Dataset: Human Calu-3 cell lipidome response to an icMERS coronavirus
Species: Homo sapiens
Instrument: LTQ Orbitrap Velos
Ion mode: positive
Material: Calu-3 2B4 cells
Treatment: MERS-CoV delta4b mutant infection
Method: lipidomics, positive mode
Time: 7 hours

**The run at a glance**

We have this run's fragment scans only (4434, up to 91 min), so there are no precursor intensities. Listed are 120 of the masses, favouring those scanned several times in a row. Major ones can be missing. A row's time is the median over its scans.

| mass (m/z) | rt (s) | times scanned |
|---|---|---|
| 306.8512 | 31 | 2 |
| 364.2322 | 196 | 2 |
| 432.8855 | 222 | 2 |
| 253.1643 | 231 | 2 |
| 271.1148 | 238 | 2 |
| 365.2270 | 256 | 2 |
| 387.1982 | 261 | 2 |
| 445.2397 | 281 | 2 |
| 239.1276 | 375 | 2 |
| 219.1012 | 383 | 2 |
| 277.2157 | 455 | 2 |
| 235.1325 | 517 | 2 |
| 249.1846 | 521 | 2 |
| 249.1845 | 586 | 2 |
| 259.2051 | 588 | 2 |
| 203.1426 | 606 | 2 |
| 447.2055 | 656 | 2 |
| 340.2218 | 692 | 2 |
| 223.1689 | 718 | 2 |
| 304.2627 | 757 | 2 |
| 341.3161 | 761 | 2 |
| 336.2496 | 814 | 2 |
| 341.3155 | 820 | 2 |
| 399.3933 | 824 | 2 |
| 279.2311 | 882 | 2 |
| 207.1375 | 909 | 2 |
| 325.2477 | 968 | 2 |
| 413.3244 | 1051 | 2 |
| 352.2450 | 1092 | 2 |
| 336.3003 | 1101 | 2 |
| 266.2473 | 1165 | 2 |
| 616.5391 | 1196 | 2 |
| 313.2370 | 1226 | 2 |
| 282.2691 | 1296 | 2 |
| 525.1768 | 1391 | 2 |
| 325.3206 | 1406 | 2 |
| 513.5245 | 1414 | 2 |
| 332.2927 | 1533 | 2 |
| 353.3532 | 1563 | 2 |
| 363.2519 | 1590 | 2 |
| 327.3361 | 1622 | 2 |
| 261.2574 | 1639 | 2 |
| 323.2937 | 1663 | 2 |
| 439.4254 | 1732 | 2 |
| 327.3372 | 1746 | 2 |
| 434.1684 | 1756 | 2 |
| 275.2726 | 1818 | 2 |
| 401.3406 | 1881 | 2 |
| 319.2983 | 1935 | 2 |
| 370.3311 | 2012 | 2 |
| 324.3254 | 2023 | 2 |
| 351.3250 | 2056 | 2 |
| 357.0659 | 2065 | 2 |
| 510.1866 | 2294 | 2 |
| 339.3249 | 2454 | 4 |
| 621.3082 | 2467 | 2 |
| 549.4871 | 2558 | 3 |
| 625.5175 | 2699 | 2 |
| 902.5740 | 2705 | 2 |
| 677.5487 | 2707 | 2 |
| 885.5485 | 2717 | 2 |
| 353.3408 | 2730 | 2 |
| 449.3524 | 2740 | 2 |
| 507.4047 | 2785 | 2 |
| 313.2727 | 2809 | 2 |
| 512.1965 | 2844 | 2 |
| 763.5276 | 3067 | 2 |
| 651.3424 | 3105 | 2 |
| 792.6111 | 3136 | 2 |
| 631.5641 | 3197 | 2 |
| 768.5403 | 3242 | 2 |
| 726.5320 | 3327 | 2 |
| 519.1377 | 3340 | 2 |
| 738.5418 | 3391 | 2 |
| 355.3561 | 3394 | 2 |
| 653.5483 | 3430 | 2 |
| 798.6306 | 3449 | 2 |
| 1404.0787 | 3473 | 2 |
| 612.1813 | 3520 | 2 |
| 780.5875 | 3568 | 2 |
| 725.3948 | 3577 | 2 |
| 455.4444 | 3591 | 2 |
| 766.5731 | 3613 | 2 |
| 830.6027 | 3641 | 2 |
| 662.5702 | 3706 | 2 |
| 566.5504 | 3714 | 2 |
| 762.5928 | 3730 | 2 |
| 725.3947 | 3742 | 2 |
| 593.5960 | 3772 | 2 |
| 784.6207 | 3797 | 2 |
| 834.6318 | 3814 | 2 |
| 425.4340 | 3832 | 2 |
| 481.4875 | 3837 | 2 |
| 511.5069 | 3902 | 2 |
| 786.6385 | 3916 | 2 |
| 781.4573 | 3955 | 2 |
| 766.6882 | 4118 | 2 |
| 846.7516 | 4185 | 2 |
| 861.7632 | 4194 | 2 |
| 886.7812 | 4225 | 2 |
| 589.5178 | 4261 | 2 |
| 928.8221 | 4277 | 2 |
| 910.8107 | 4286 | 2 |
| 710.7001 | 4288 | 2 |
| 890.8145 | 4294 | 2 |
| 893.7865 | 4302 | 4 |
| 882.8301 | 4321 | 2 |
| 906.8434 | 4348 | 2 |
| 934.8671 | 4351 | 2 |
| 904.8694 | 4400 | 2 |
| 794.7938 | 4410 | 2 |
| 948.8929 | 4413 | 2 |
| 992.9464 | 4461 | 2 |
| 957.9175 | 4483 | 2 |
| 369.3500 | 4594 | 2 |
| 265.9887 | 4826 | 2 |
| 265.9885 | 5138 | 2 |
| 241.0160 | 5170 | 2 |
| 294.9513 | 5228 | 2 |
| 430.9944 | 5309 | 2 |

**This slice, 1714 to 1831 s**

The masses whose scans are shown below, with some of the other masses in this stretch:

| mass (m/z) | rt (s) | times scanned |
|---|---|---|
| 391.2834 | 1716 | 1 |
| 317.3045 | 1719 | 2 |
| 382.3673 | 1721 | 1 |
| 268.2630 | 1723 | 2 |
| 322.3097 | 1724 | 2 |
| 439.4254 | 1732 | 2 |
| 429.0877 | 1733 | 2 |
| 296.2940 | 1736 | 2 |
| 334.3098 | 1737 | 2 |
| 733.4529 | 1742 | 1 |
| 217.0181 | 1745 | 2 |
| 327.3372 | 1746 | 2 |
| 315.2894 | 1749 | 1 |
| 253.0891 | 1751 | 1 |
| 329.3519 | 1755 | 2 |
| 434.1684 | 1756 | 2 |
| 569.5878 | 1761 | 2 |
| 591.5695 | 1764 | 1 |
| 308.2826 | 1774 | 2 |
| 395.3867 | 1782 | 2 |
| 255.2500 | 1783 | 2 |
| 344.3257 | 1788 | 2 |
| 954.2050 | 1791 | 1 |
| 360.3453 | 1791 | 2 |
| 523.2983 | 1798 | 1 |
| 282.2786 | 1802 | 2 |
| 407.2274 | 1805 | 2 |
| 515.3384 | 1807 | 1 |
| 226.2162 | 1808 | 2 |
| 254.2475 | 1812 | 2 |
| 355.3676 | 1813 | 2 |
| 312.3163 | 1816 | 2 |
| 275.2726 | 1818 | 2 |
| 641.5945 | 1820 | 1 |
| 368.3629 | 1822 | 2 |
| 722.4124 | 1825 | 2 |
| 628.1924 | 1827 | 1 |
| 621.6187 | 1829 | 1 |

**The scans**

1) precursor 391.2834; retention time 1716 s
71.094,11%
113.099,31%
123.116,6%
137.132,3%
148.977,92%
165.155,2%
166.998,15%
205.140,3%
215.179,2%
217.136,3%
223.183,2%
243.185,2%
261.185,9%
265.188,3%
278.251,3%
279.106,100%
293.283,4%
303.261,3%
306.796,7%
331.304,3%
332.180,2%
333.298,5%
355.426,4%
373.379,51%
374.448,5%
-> Ion formula probably C24H39O4+. Some main peaks are unassigned, so the spectrum may be mixed.

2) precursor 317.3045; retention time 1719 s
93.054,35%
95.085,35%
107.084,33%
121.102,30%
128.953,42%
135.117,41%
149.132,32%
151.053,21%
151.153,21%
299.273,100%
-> Ion formula C19H41O3+; adduct and structure open. Confidence 0.95.
Annotated peaks:
  93.054 C3H9O3+
  95.085 C7H11+
  107.084 C8H11+
  121.102 C9H13+
  135.117 C10H15+
  149.132 C11H17+

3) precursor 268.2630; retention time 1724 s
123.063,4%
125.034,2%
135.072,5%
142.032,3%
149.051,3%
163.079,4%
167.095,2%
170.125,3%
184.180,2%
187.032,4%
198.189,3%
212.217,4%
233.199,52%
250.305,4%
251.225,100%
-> Ion formula C17H34NO+; adduct and structure open. A better scan would help confirm this.

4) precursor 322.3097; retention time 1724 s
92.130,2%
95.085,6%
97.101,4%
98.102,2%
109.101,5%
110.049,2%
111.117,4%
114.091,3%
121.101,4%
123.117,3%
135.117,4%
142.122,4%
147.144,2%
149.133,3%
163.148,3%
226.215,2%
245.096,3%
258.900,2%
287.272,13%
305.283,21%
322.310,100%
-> Tentatively the lipid FA 21:2 amide (C21H39NO, [M+H]+). Confidence 0.68.
Annotated peaks:
  95.085 C7H11+
  97.101 C7H13+
  109.101 C8H13+
  111.117 C8H15+
  114.091 C6H12NO+
  121.101 C9H13+
  123.117 C9H15+
  135.117 C10H15+
  142.122 C8H16NO+
  149.133 C11H17+
  163.148 C12H19+
  287.272 C21H35+
  305.283 C21H37O+
  322.310 precursor

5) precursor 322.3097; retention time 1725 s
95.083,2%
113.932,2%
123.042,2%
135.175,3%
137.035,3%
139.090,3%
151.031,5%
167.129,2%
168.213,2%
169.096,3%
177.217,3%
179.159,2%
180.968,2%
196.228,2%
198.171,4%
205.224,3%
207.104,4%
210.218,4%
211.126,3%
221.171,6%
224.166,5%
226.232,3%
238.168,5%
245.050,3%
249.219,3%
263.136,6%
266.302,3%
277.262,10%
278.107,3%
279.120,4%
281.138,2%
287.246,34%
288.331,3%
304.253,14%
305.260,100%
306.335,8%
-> Ion formula probably C21H40NO+. A better scan would help confirm this. Some main peaks are unassigned, so the spectrum may be mixed.

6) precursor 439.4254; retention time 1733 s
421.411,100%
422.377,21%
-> Ion formula C27H55N2O2+; adduct and structure open. A better scan would help confirm this.

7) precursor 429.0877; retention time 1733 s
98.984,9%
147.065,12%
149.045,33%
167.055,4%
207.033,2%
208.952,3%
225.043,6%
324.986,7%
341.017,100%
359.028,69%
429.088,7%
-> Reads as siloxane background ion. Confidence 0.95.

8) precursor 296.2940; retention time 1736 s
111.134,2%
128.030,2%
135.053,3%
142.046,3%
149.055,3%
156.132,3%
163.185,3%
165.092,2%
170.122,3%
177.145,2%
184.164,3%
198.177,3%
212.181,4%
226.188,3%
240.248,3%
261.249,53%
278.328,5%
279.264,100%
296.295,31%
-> Ion formula C19H38NO+; adduct and structure open. A better scan would help confirm this.

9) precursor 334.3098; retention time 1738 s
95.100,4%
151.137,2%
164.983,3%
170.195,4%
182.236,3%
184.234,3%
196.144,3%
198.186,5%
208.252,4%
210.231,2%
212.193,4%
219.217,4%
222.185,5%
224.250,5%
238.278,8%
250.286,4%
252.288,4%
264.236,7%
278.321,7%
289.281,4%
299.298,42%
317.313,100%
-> Ion formula C22H40NO+; adduct and structure open. A better scan would help confirm this. Some main peaks are unassigned, so the spectrum may be mixed.

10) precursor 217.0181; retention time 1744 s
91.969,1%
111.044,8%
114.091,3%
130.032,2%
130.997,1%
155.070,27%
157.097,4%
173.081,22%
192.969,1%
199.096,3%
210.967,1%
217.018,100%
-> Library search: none. No confident formula. Fragments with one fitting formula: 111.044 C6H7O2+.

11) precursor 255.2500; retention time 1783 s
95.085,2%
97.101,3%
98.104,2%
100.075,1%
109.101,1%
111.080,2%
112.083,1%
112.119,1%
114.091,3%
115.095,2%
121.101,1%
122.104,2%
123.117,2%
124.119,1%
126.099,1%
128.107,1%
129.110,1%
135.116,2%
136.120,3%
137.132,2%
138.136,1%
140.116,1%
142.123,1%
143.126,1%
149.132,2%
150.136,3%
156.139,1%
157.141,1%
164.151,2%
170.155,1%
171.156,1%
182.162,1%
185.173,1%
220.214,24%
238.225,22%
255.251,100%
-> Ion formula C16H32NO+; adduct and structure open. The selected precursor is its M+1 isotope peak.

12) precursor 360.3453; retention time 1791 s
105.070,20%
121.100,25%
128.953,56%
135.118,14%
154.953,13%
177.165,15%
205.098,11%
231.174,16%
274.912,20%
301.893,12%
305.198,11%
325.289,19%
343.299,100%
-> Ion formula probably C21H46NO3+. A better scan would help confirm this.

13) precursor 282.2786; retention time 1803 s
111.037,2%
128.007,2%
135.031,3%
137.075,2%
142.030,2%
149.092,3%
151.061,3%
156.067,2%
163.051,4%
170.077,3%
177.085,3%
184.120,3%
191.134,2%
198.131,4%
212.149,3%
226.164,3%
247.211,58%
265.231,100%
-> Ion formula probably C18H36NO+. Some main peaks are unassigned, so the spectrum may be mixed.

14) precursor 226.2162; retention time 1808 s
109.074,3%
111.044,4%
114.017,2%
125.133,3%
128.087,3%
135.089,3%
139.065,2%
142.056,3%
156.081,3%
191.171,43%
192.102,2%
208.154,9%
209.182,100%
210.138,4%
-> Ion formula C14H28NO+; adduct and structure open. A better scan would help confirm this. Some main peaks are unassigned, so the spectrum may be mixed.

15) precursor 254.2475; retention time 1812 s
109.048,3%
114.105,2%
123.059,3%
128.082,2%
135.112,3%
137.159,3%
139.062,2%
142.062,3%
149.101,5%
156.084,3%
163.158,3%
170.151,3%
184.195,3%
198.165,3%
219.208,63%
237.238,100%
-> Ion formula C16H32NO+; adduct and structure open. A better scan would help confirm this. Some main peaks are unassigned, so the spectrum may be mixed.

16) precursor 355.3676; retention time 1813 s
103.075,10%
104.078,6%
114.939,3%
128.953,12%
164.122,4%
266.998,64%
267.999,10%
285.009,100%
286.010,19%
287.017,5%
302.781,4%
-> Reads as siloxane background ion. Confidence 0.95.

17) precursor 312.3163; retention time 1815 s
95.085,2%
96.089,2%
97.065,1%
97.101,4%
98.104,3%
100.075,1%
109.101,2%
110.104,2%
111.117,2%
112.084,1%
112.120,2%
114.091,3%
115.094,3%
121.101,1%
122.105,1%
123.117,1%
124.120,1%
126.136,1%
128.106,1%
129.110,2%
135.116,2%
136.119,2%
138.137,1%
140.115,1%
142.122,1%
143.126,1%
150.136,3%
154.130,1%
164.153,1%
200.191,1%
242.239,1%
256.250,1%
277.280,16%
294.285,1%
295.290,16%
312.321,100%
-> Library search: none. No confident formula. Precursor loses NH3 to 295.290, H2O + NH3 to 277.280. Fragments with one fitting formula: 111.117 C8H15+, 109.101 C8H13+, 97.101 C7H13+, 97.065 C6H9O+, 95.085 C7H11+.

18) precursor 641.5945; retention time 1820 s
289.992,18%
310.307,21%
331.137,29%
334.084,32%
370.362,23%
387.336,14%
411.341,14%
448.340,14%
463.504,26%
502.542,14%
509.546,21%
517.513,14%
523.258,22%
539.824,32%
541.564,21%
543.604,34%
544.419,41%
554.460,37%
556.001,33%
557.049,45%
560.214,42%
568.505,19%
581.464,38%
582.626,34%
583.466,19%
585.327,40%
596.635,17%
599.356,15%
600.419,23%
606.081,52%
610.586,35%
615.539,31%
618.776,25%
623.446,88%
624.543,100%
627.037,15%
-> Ion formula C40H78N2NaO2+; adduct and structure open. This ion alone may not settle the call. Some main peaks are unassigned, so the spectrum may be mixed.

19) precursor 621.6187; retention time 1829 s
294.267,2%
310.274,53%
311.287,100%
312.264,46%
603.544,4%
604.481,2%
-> Ion formula probably C40H79N2O2+. The selected precursor is its M+2 isotope peak.

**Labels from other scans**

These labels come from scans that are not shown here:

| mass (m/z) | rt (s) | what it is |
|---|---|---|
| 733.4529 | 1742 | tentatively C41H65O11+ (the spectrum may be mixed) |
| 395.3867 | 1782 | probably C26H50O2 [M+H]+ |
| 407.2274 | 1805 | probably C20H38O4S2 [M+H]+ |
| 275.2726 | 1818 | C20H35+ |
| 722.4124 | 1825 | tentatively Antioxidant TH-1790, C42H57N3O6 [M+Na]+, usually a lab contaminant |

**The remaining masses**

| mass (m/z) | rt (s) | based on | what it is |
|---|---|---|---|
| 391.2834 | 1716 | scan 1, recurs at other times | tentatively C24H39O4+ (the spectrum may be mixed) (perhaps background, or a peak's tail) |
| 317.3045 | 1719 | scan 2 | C19H41O3+ |
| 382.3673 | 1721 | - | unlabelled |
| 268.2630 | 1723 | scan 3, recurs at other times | probably C17H34NO+ (perhaps background, or a peak's tail) |
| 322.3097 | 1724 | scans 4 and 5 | tentatively FA 21:2 amide, C21H39NO [M+H]+ |
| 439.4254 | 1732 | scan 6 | probably C27H55N2O2+ |
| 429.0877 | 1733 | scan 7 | probably a siloxane background ion |
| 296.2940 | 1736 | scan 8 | probably C19H38NO+ |
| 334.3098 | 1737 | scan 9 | probably C22H40NO+ (the spectrum may be mixed) |
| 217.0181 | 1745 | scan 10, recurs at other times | unlabelled (perhaps background, or a peak's tail) |
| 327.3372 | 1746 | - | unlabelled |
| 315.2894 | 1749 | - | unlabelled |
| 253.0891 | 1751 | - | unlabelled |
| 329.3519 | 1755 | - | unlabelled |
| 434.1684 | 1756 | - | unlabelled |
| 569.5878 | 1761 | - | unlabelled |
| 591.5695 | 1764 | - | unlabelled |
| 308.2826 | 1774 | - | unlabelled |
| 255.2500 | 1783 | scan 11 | perhaps an isotope peak of C16H32NO+ |
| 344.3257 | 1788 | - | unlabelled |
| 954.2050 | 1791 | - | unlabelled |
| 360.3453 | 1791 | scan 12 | tentatively C21H46NO3+ |
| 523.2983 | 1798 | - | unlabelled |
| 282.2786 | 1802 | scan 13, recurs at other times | tentatively C18H36NO+ (the spectrum may be mixed) (perhaps background, or a peak's tail) |
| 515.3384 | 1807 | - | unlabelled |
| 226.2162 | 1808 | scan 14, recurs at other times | probably C14H28NO+ (the spectrum may be mixed) (perhaps background, or a peak's tail) |
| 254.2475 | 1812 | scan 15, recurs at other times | probably C16H32NO+ (the spectrum may be mixed) (perhaps background, or a peak's tail) |
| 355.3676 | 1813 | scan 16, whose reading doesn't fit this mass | unlabelled |
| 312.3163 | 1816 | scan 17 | unlabelled |
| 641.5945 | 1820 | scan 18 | probably C40H78N2NaO2+ (the spectrum may be mixed) |
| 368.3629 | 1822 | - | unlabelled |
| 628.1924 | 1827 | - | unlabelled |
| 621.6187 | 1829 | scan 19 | perhaps an isotope peak of C40H79N2O2+ |